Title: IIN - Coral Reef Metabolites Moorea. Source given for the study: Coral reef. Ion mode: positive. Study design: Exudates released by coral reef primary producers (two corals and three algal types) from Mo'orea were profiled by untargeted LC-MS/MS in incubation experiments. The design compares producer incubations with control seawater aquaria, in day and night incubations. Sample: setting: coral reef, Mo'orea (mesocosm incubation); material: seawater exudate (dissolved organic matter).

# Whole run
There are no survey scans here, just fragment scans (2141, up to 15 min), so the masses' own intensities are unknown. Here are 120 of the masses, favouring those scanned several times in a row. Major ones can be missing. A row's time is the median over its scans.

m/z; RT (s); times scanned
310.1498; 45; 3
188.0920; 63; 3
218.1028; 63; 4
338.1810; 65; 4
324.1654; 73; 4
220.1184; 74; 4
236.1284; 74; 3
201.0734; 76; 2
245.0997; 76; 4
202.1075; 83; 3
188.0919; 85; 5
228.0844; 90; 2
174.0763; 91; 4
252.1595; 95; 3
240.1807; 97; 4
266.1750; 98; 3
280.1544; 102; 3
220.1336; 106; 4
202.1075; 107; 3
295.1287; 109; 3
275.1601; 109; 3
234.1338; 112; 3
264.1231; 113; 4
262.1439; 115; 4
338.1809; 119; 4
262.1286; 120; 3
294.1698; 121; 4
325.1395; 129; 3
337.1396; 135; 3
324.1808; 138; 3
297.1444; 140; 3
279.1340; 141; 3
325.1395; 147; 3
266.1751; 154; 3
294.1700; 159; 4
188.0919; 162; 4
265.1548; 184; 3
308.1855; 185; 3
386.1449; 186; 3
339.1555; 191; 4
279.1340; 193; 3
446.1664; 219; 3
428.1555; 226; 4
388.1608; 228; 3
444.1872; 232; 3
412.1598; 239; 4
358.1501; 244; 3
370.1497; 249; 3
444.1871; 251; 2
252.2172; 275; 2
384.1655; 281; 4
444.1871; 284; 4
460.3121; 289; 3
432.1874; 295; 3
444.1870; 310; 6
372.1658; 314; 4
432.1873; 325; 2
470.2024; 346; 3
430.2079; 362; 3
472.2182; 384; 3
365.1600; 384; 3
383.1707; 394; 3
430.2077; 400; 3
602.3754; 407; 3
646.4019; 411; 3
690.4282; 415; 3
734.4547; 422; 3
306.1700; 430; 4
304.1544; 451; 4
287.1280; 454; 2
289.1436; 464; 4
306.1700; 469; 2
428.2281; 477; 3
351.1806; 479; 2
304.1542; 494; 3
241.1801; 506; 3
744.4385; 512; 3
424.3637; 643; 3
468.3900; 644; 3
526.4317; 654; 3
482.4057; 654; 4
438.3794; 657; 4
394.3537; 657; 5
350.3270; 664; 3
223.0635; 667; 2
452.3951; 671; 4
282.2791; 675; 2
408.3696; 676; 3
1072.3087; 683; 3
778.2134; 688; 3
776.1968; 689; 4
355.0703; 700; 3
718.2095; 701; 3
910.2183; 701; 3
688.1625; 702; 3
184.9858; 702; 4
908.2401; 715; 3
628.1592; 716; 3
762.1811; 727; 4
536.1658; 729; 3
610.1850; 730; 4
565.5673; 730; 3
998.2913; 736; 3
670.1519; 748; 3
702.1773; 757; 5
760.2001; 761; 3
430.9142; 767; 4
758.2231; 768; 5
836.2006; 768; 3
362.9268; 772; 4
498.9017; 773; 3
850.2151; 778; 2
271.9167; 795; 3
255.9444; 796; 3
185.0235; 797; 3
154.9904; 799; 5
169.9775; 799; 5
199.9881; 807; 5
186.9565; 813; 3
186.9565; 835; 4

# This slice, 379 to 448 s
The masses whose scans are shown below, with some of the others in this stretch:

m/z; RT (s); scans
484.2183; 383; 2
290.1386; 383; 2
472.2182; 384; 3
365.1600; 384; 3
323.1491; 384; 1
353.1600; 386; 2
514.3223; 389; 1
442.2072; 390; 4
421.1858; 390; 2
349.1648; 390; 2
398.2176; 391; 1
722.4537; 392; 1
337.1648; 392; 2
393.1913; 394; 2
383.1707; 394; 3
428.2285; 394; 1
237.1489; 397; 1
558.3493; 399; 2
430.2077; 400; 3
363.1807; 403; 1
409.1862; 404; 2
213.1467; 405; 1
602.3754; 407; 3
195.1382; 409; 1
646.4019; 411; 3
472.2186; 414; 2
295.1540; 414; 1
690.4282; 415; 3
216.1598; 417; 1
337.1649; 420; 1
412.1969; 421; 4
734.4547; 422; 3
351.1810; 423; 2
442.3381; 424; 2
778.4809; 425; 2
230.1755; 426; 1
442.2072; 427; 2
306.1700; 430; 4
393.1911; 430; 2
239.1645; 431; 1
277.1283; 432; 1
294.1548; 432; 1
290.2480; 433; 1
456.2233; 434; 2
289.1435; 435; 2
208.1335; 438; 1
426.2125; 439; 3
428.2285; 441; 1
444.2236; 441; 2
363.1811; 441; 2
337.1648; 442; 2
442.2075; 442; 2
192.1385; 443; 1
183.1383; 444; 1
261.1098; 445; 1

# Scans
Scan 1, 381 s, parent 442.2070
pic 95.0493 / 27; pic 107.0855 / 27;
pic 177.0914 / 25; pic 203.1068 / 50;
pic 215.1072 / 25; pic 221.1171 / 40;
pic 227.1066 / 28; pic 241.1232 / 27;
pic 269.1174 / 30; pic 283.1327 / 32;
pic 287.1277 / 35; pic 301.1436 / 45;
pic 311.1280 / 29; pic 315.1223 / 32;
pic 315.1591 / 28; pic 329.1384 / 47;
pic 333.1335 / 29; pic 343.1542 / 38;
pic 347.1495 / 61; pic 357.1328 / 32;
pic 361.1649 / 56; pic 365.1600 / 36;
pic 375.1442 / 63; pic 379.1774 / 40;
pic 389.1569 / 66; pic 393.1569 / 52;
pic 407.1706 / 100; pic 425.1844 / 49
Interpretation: Ion C21H32NO9+, likely [M+NH4]+ of C21H28O9; structure open. Estimated probability 0.93.
Peak formulas, by exact mass: 95.0493 C6H7O+; 107.0855 C8H11+; 177.0914 C11H13O2+; 203.1068 C13H15O2+; 215.1072 C14H15O2+; 221.1171 C13H17O3+; 227.1066 C15H15O2+; 241.1232 C16H17O2+; 283.1327 C18H19O3+; 301.1436 C18H21O4+; 311.1280 C19H19O4+; 315.1223 C18H19O5+; 315.1591 C19H23O4+; 329.1384 C19H21O5+; 333.1335 C18H21O6+; 343.1542 C20H23O5+; 347.1495 C19H23O6+; 357.1328 C20H21O6+; 361.1649 C20H25O6+; 365.1600 C19H25O7+; 375.1442 C20H23O7+; 407.1706 C21H27O8+

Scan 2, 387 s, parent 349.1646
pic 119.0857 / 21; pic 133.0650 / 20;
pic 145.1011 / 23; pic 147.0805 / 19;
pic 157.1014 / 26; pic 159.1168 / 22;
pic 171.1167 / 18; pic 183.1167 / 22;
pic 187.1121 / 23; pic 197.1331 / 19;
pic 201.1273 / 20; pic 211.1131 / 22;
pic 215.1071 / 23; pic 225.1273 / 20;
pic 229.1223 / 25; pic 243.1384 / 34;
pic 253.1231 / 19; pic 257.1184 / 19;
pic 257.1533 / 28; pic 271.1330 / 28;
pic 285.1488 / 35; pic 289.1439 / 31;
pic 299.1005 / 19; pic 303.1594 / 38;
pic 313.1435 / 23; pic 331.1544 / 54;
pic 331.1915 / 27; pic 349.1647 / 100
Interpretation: Ion formula C19H25O6+; adduct and structure open. Estimated probability 1.00.
Peak formulas, by exact mass: 119.0857 C9H11+; 133.0650 C9H9O+; 145.1011 C11H13+; 147.0805 C10H11O+; 157.1014 C12H13+; 159.1168 C12H15+; 171.1167 C13H15+; 183.1167 C14H15+; 187.1121 C13H15O+; 197.1331 C15H17+; 201.1273 C14H17O+; 215.1071 C14H15O2+; 225.1273 C16H17O+; 229.1223 C15H17O2+; 243.1384 C16H19O2+; 253.1231 C17H17O2+; 257.1184 C16H17O3+; 257.1533 C17H21O2+; 271.1330 C17H19O3+; 285.1488 C18H21O3+; 289.1439 C17H21O4+; 303.1594 C18H23O4+; 313.1435 C19H21O4+; 331.1544 C19H23O5+; 349.1647 C19H25O6+ (precursor)

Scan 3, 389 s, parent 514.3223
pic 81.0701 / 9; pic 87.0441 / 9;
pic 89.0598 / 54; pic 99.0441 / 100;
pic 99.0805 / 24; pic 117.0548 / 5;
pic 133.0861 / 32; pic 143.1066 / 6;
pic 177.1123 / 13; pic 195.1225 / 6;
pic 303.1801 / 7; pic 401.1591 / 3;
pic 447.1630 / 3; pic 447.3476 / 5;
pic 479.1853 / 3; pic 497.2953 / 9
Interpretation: Ion C23H48NO11+, likely [M+NH4]+ of C23H44O11; structure open. Estimated probability 0.94.
Peak formulas, by exact mass: 81.0701 C6H9+; 87.0441 C4H7O2+; 89.0598 C4H9O2+; 99.0441 C5H7O2+; 99.0805 C6H11O+; 117.0548 C5H9O3+; 133.0861 C6H13O3+; 143.1066 C8H15O2+; 177.1123 C8H17O4+; 195.1225 C8H19O5+; 497.2953 C23H45O11+

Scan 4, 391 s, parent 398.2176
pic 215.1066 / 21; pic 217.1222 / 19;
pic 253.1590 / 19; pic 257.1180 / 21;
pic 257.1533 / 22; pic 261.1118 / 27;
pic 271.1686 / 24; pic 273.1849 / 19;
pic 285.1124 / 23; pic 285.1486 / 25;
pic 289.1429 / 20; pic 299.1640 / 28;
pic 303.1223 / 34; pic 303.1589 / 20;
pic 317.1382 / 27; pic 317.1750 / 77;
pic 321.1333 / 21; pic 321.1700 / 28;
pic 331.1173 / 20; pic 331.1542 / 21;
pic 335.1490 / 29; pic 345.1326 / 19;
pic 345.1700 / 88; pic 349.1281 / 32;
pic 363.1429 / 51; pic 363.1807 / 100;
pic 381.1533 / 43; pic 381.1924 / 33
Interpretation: Ion C20H32NO7+, likely [M+NH4]+ of C20H28O7; structure open. Estimated probability 0.98.
Peak formulas, by exact mass: 215.1066 C14H15O2+; 217.1222 C14H17O2+; 253.1590 C18H21O+; 257.1533 C17H21O2+; 271.1686 C18H23O2+; 273.1849 C18H25O2+; 285.1124 C17H17O4+; 285.1486 C18H21O3+; 289.1429 C17H21O4+; 299.1640 C19H23O3+; 303.1223 C17H19O5+; 303.1589 C18H23O4+; 317.1382 C18H21O5+; 317.1750 C19H25O4+; 321.1333 C17H21O6+; 321.1700 C18H25O5+; 331.1542 C19H23O5+; 335.1490 C18H23O6+; 345.1700 C20H25O5+; 363.1807 C20H27O6+; 381.1924 C20H29O7+

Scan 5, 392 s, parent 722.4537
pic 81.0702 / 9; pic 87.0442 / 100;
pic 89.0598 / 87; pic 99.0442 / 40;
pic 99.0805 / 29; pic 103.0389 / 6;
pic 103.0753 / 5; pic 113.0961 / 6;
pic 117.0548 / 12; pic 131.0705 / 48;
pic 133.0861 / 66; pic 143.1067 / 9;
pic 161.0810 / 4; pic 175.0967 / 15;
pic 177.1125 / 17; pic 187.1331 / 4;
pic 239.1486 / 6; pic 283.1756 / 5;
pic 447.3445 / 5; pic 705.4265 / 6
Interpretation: Ion C32H68NO16+, likely [M+NH4]+ of C32H64O16; structure open. Estimated probability 0.98.
Peak formulas, by exact mass: 81.0702 C6H9+; 87.0442 C4H7O2+; 89.0598 C4H9O2+; 99.0442 C5H7O2+; 99.0805 C6H11O+; 103.0389 C4H7O3+; 103.0753 C5H11O2+; 113.0961 C7H13O+; 117.0548 C5H9O3+; 131.0705 C6H11O3+; 133.0861 C6H13O3+; 143.1067 C8H15O2+; 175.0967 C8H15O4+; 177.1125 C8H17O4+; 239.1486 C10H23O6+; 283.1756 C12H27O7+; 705.4265 C32H65O16+

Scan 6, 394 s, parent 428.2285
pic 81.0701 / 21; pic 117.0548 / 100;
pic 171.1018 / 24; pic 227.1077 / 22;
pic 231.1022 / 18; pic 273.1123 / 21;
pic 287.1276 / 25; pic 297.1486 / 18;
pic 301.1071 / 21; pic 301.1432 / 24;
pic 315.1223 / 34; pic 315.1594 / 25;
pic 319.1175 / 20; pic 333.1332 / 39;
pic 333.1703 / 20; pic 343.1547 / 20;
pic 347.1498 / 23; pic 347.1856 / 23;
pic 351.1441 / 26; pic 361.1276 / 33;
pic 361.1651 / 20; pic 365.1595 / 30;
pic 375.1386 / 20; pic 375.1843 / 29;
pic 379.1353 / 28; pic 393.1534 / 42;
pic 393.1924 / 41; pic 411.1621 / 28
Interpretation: Ion C21H34NO8+, likely [M+NH4]+ of C21H30O8; structure open. Estimated probability 0.94.
Peak formulas, by exact mass: 81.0701 C6H9+; 117.0548 C5H9O3+; 171.1018 C9H15O3+; 227.1077 C15H15O2+; 231.1022 C14H15O3+; 297.1486 C19H21O3+; 301.1432 C18H21O4+; 315.1223 C18H19O5+; 315.1594 C19H23O4+; 333.1332 C18H21O6+; 333.1703 C19H25O5+; 343.1547 C20H23O5+; 347.1498 C19H23O6+; 347.1856 C20H27O5+; 351.1441 C18H23O7+; 361.1651 C20H25O6+; 365.1595 C19H25O7+; 393.1924 C21H29O7+

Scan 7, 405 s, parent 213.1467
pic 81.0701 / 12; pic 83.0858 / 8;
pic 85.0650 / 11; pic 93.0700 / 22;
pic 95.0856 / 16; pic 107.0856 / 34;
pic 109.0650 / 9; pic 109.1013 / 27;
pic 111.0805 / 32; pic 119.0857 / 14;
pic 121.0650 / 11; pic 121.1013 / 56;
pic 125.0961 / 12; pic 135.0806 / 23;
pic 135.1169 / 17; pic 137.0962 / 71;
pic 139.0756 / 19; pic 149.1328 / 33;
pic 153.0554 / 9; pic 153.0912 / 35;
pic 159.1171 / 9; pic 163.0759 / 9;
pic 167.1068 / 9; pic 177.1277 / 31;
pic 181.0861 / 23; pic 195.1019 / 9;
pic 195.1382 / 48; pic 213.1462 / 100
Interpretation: Tentative composition C10H22NaO3+. Another ion of the same compound would help confirm this.

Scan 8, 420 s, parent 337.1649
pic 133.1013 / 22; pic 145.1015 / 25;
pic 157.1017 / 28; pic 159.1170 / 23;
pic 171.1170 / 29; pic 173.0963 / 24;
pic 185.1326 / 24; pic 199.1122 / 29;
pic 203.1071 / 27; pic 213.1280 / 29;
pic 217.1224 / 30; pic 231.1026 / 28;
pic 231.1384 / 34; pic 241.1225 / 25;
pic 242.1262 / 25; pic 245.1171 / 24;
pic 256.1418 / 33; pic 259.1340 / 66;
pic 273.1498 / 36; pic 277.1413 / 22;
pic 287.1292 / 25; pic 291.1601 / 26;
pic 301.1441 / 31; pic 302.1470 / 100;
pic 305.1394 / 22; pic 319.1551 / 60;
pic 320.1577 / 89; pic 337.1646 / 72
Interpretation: Ion C18H25O6+, likely [M+H]+ of C18H24O6; structure open. Estimated probability 0.97.
Peak formulas, by exact mass: 133.1013 C10H13+; 145.1015 C11H13+; 157.1017 C12H13+; 159.1170 C12H15+; 171.1170 C13H15+; 173.0963 C12H13O+; 185.1326 C14H17+; 199.1122 C14H15O+; 203.1071 C13H15O2+; 213.1280 C15H17O+; 217.1224 C14H17O2+; 231.1026 C14H15O3+; 231.1384 C15H19O2+; 241.1225 C16H17O2+; 245.1171 C15H17O3+; 259.1340 C16H19O3+; 273.1498 C17H21O3+; 291.1601 C17H23O4+; 301.1441 C18H21O4+; 305.1394 C17H21O5+; 319.1551 C18H23O5+; 337.1646 C18H25O6+ (precursor)

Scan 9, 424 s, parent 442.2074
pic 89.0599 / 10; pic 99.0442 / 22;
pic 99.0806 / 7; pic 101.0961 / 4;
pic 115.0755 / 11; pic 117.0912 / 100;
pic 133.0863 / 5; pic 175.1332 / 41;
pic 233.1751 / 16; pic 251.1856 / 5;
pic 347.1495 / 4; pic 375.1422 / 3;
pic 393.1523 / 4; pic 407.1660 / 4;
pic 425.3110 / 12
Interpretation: Tentative composition C21H32NO9+. Estimated probability 0.77.
Peak formulas, by exact mass: 89.0599 C4H9O2+; 99.0442 C5H7O2+; 99.0806 C6H11O+; 115.0755 C6H11O2+; 117.0912 C6H13O2+; 133.0863 C6H13O3+; 175.1332 C9H19O3+; 233.1751 C12H25O4+; 251.1856 C12H27O5+

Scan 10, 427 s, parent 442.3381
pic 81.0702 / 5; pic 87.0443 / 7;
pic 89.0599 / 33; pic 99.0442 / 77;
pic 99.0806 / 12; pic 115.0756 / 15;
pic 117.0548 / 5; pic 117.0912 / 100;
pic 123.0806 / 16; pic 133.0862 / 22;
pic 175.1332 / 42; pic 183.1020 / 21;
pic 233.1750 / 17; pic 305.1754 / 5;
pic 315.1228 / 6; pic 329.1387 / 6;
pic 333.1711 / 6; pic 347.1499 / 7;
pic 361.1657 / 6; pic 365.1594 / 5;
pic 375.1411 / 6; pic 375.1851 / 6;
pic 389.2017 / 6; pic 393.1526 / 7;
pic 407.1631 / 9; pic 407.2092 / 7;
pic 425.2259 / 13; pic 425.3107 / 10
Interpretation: [M+NH4]+ of C21H44O8; a weak lead is PPG (7), CC(O)COC(C)COC(C)COC(C)COC(C)COC(C)COC(C)CO or something close to it. Estimated probability 0.56.
Possible structures for C21H44O8 [M+NH4]+ (probability): PPG (7), CC(O)COC(C)COC(C)COC(C)COC(C)COC(C)COC(C)CO (8%); OCCCOCCCOCCCOCCCOCCCOCCCOCCCO (3%); other (89%)
Peak formulas, by exact mass: 81.0702 C6H9+; 87.0443 C4H7O2+; 89.0599 C4H9O2+; 99.0442 C5H7O2+; 99.0806 C6H11O+; 115.0756 C6H11O2+; 117.0548 C5H9O3+; 117.0912 C6H13O2+; 123.0806 C8H11O+; 133.0862 C6H13O3+; 175.1332 C9H19O3+; 183.1020 C10H15O3+; 233.1750 C12H25O4+; 425.3107 C21H45O8+

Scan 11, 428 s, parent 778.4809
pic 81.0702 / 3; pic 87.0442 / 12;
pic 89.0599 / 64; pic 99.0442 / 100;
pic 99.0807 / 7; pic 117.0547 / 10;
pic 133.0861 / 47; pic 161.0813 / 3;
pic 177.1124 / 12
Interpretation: Ion C35H72NO17+, likely [M+NH4]+ of C35H68O17; structure open. Estimated probability 0.99.
Possible structures for C35H68O17 [M+NH4]+ (probability): C#CCOCCOCCOCCOCCOCCOCCOCCOCCOCCOCCOCCOCCOCCOCCOCCOCCO (16%); other (84%)
Peak formulas, by exact mass: 87.0442 C4H7O2+; 89.0599 C4H9O2+; 99.0442 C5H7O2+; 99.0807 C6H11O+; 117.0547 C5H9O3+; 133.0861 C6H13O3+; 177.1124 C8H17O4+

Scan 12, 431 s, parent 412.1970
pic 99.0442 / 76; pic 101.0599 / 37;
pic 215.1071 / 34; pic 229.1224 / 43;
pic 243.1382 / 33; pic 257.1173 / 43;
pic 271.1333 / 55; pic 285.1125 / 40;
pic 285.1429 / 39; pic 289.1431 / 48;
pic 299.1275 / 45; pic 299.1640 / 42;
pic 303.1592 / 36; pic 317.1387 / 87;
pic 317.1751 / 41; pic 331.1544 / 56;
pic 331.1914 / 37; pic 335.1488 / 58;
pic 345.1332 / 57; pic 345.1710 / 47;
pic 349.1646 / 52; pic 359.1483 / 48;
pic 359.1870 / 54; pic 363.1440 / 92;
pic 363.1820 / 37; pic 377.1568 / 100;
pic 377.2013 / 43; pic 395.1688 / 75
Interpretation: Ion formula C20H30NO8+; adduct and structure open. Estimated probability 1.00.
Peak formulas, by exact mass: 99.0442 C5H7O2+; 101.0599 C5H9O2+; 215.1071 C14H15O2+; 229.1224 C15H17O2+; 243.1382 C16H19O2+; 271.1333 C17H19O3+; 285.1125 C17H17O4+; 289.1431 C17H21O4+; 299.1275 C18H19O4+; 299.1640 C19H23O3+; 303.1592 C18H23O4+; 317.1387 C18H21O5+; 317.1751 C19H25O4+; 331.1544 C19H23O5+; 335.1488 C18H23O6+; 345.1332 C19H21O6+; 349.1646 C19H25O6+; 359.1483 C20H23O6+; 363.1440 C19H23O7+

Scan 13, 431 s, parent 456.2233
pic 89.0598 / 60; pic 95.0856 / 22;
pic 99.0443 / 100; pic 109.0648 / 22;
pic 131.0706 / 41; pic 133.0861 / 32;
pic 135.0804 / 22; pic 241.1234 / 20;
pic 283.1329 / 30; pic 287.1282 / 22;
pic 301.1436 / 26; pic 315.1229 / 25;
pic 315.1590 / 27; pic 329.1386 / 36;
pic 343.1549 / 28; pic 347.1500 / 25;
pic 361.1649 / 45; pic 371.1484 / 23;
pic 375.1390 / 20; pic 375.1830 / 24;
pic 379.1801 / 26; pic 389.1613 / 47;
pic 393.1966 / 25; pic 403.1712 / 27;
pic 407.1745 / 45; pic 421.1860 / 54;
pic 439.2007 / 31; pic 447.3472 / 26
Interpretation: Ion C22H34NO9+, likely [M+NH4]+ of C22H30O9; structure open. Estimated probability 0.96.
Possible structures for C22H30O9 [M+NH4]+ (probability): COC1C(=O)OC2OC34C(=O)OC5CC(C(C)(C)C)C21C53CC1OC(O)C(C)C14OC (12%); other (88%)
Peak formulas, by exact mass: 89.0598 C4H9O2+; 95.0856 C7H11+; 99.0443 C5H7O2+; 109.0648 C7H9O+; 131.0706 C6H11O3+; 133.0861 C6H13O3+; 135.0804 C9H11O+; 241.1234 C16H17O2+; 315.1590 C19H23O4+; 329.1386 C19H21O5+; 343.1549 C20H23O5+; 347.1500 C19H23O6+; 361.1649 C20H25O6+; 371.1484 C21H23O6+; 389.1613 C21H25O7+; 421.1860 C22H29O8+

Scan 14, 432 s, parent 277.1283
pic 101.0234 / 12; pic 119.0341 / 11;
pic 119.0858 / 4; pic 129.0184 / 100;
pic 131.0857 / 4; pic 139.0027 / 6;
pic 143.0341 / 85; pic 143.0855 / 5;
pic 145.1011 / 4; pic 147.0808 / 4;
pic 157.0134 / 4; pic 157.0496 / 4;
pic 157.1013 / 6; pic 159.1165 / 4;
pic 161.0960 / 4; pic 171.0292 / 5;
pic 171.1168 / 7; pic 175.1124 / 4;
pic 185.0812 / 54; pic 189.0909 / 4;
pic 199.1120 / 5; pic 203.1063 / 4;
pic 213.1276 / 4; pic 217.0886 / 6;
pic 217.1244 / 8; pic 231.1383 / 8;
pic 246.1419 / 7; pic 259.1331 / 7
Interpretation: [M+H]+ of C12H20O7; a weak lead is CCCCOC(=O)CC(O)(CC(=O)OC)C(=O)OC or something close to it. Estimated probability 0.52. Likely class: Carboxylic acids and derivatives.
Possible structures for C12H20O7 [M+H]+ (probability): CCCCOC(=O)CC(O)(CC(=O)OC)C(=O)OC (27%); other (73%)
Peak formulas, by exact mass: 101.0234 C4H5O3+; 119.0341 C4H7O4+; 119.0858 C9H11+; 129.0184 C5H5O4+; 143.0341 C6H7O4+; 143.0855 C11H11+; 145.1011 C11H13+; 185.0812 C9H13O4+

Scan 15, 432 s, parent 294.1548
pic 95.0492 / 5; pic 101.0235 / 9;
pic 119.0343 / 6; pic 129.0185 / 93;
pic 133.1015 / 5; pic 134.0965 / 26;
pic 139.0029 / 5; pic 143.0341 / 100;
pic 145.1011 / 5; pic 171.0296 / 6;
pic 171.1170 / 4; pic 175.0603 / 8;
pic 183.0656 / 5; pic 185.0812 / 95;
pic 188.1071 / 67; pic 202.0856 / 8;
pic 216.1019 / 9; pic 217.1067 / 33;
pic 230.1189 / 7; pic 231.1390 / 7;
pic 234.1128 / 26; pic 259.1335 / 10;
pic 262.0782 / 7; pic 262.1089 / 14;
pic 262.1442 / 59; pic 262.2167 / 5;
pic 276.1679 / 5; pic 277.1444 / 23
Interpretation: Elutes with scan 14, and together they fit one molecule, C12H20O7, as [M+H]+ there and [M+NH4]+ here. So this ion is probably C12H24NO7+.
Peak formulas, by exact mass: 95.0492 C6H7O+; 101.0235 C4H5O3+; 119.0343 C4H7O4+; 129.0185 C5H5O4+; 133.1015 C10H13+; 143.0341 C6H7O4+; 145.1011 C11H13+; 175.0603 C7H11O5+; 183.0656 C9H11O4+; 185.0812 C9H13O4+; 217.1067 C10H17O5+

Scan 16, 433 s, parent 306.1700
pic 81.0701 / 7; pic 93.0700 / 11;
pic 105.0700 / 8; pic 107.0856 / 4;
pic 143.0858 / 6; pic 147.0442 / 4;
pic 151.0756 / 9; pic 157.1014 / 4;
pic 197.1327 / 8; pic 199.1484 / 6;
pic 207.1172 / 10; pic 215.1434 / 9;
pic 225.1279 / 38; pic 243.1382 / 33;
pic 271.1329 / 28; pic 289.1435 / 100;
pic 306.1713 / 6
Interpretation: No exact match. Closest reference: 11a-Hydroxy-4,4,9-trimethyl-9-vinyl-1,2,3,4,9,10,11,11a-octahydrodibenzo[c,e]oxepine-5,7-dione, C=CC1(C)C=C2C(=O)OC(=O)C3=C(CCCC3(C)C)C2(O)CC1 ([M+NH4]+ 334.2013), shifted by -28.0313 (-C2H4). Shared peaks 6, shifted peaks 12. So [M+NH4]+ of C17H20O4. Treat the relationship as a lead only.
Peak formulas, by exact mass: 93.0700 C7H9+; 105.0700 C8H9+; 107.0856 C8H11+; 143.0858 C11H11+; 157.1014 C12H13+; 197.1327 C15H17+; 207.1172 C16H15+; 225.1279 C16H17O+; 243.1382 C16H19O2+; 271.1329 C17H19O3+; 289.1435 C17H21O4+; 306.1713 C17H24NO4+ (precursor)

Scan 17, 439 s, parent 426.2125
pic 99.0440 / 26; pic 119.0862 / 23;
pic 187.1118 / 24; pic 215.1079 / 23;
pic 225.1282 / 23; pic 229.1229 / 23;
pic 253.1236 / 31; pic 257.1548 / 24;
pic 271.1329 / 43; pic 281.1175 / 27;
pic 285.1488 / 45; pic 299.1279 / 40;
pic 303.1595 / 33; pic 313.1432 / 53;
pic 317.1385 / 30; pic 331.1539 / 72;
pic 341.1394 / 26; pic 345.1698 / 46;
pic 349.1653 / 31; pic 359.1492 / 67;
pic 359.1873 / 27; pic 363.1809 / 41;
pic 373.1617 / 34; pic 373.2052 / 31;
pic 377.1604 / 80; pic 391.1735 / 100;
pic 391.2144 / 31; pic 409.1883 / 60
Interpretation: Ion C21H32NO8+, likely [M+NH4]+ of C21H28O8; structure open. Estimated probability 0.95.
Peak formulas, by exact mass: 99.0440 C5H7O2+; 119.0862 C9H11+; 187.1118 C13H15O+; 215.1079 C14H15O2+; 225.1282 C16H17O+; 229.1229 C15H17O2+; 257.1548 C17H21O2+; 281.1175 C18H17O3+; 285.1488 C18H21O3+; 299.1279 C18H19O4+; 303.1595 C18H23O4+; 313.1432 C19H21O4+; 317.1385 C18H21O5+; 331.1539 C19H23O5+; 341.1394 C20H21O5+; 345.1698 C20H25O5+; 349.1653 C19H25O6+; 359.1492 C20H23O6+; 363.1809 C20H27O6+; 377.1604 C20H25O7+

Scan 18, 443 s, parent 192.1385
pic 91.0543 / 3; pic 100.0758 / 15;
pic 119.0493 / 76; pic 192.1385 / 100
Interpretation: Tentatively DEET, CCN(CC)C(=O)c1cccc(C)c1 (C12H17NO, [M+H]+). Estimated probability 0.69. Likely class: Benzene and substituted derivatives.
Possible structures for C12H17NO [M+H]+ (probability): DEET, CCN(CC)C(=O)c1cccc(C)c1 (69%); other (31%)
Peak formulas, by exact mass: 100.0758 C5H10NO+; 119.0493 C8H7O+; 192.1385 C12H18NO+ (precursor)

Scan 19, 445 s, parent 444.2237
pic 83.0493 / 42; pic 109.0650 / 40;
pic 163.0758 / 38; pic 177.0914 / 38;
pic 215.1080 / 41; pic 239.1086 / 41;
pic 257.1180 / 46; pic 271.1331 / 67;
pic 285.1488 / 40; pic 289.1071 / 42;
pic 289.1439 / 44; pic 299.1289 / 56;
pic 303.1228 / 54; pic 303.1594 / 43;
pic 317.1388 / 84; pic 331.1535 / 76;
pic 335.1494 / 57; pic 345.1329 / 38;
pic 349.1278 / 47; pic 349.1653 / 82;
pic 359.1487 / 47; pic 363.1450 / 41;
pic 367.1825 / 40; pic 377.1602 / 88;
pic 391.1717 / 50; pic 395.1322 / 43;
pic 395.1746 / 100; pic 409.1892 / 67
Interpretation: Ion C21H34NO9+, likely [M+NH4]+ of C21H30O9; structure open. Estimated probability 0.93.
Peak formulas, by exact mass: 83.0493 C5H7O+; 109.0650 C7H9O+; 163.0758 C10H11O2+; 177.0914 C11H13O2+; 285.1488 C18H21O3+; 299.1289 C18H19O4+; 303.1594 C18H23O4+; 317.1388 C18H21O5+; 331.1535 C19H23O5+; 335.1494 C18H23O6+; 345.1329 C19H21O6+; 349.1278 C18H21O7+; 349.1653 C19H25O6+; 359.1487 C20H23O6+; 363.1450 C19H23O7+; 377.1602 C20H25O7+

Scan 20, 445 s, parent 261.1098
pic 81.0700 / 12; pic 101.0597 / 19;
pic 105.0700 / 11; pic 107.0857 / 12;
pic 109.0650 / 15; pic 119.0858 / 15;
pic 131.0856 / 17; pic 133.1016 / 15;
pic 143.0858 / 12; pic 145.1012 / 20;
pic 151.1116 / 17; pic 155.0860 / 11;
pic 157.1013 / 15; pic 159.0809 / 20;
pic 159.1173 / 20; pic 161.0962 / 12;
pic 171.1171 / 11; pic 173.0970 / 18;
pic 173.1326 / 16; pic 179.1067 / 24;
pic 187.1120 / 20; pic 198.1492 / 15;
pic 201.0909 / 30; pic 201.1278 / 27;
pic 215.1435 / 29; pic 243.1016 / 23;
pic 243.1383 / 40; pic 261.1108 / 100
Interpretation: Ion C13H18NaO4+, likely [M+Na]+ of C13H18O4; structure open. Estimated probability 0.80.
Peak formulas, by exact mass: 81.0700 C6H9+; 101.0597 C5H9O2+; 105.0700 C8H9+; 107.0857 C8H11+; 109.0650 C7H9O+; 119.0858 C9H11+; 131.0856 C10H11+; 133.1016 C10H13+; 143.0858 C11H11+; 145.1012 C11H13+; 151.1116 C10H15O+; 155.0860 C12H11+; 157.1013 C12H13+; 159.0809 C11H11O+; 159.1173 C12H15+; 161.0962 C11H13O+; 173.0970 C12H13O+; 179.1067 C11H15O2+; 187.1120 C13H15O+; 201.0909 C13H13O2+; 261.1108 C13H18NaO4+ (precursor)

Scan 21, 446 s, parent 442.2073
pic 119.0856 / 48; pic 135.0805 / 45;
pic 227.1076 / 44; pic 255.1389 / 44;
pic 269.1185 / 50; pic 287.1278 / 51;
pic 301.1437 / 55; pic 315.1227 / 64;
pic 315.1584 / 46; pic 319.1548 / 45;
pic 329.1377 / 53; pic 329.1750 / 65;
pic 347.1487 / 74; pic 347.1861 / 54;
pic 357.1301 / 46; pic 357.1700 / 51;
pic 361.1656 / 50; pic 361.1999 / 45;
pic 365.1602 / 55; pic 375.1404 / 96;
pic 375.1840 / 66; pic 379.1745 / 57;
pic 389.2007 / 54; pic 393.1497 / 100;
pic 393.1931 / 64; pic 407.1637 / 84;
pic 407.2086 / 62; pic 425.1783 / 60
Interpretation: Ion C21H32NO9+, likely [M+NH4]+ of C21H28O9; structure open. Estimated probability 0.93.
Peak formulas, by exact mass: 119.0856 C9H11+; 135.0805 C9H11O+; 227.1076 C15H15O2+; 301.1437 C18H21O4+; 315.1227 C18H19O5+; 315.1584 C19H23O4+; 319.1548 C18H23O5+; 329.1377 C19H21O5+; 329.1750 C20H25O4+; 347.1487 C19H23O6+; 347.1861 C20H27O5+; 361.1656 C20H25O6+; 365.1602 C19H25O7+; 379.1745 C20H27O7+

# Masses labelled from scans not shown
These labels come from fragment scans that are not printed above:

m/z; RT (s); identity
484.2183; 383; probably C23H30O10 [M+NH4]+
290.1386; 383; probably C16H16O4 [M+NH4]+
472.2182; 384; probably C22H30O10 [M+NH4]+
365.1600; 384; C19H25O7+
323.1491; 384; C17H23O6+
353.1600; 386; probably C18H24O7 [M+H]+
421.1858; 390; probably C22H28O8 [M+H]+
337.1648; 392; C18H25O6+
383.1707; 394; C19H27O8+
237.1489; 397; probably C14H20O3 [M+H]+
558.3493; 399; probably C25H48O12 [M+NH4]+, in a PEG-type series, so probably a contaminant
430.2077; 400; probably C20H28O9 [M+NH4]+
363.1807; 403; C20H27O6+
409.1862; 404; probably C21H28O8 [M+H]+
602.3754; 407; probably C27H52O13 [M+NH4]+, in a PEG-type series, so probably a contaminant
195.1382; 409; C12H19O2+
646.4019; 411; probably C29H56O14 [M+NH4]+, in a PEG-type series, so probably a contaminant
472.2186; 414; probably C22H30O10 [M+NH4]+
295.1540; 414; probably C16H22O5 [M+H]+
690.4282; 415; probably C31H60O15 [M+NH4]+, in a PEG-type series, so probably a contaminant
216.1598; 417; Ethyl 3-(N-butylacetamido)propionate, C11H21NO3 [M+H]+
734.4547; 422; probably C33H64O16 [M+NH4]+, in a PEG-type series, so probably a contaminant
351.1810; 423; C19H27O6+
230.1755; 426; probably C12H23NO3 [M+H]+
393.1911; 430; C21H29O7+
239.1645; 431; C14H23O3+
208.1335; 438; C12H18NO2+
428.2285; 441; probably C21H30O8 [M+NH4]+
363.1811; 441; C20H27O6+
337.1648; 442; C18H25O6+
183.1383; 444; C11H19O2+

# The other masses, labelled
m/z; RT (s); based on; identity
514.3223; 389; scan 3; probably C23H44O11 [M+NH4]+, in a PEG-type series, so probably a contaminant
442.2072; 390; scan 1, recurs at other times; probably C21H28O9 [M+NH4]+ (perhaps background, or a peak's tail)
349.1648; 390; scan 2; C19H25O6+
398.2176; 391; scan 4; probably C20H28O7 [M+NH4]+
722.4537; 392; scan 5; probably C32H64O16 [M+NH4]+
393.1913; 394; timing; probably [M+H-H2O]+ of the molecule that gives 428.2285 (C21H30O8)
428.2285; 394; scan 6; probably C21H30O8 [M+NH4]+
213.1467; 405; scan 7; tentatively C10H22NaO3+
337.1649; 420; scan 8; probably C18H24O6 [M+H]+
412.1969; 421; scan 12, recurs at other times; C20H30NO8+ (perhaps background, or a peak's tail)
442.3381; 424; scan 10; tentatively PPG (7) or an isomer, C21H44O8 [M+NH4]+, usually a lab contaminant
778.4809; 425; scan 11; probably C35H68O17 [M+NH4]+, in a PEG-type series, so probably a contaminant
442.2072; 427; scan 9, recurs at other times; tentatively C21H32NO9+ (perhaps background, or a peak's tail)
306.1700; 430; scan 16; probably C17H20O4 [M+NH4]+
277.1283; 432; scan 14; tentatively CCCCOC(=O)CC(O)(CC(=O)OC)C(=O)OC or an isomer, C12H20O7 [M+H]+, usually a lab contaminant
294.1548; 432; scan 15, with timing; probably [M+NH4]+ of the molecule that gives 277.1283 (tentatively CCCCOC(=O)CC(O)(CC(=O)OC)C(=O)OC or an isomer), usually a lab contaminant
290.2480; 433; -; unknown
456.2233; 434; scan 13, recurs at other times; probably C22H30O9 [M+NH4]+ (perhaps background, or a peak's tail)
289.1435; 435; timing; probably [M+H]+ of the molecule that gives 306.1700 (C17H20O4)
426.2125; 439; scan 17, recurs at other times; probably C21H28O8 [M+NH4]+ (perhaps background, or a peak's tail)
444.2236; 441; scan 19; probably C21H30O9 [M+NH4]+
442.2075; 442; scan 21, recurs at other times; probably C21H28O9 [M+NH4]+ (perhaps background, or a peak's tail)
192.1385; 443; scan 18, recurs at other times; tentatively DEET, C12H17NO [M+H]+ (perhaps background, or a peak's tail)
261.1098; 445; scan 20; probably C13H18O4 [M+Na]+

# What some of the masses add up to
- At 394 s, 2 masses probably come from one molecule, C21H30O8: 428.2285 [M+NH4]+ and 393.1913 [M+H-H2O]+.
- At 430 s, 2 masses probably come from one molecule, C17H20O4: 306.1700 [M+NH4]+ and 289.1435 [M+H]+.
- At 432 s, 2 masses probably come from one molecule, tentatively CCCCOC(=O)CC(O)(CC(=O)OC)C(=O)OC or an isomer (C12H20O7), usually a lab contaminant: 277.1283 [M+H]+ and 294.1548 [M+NH4]+.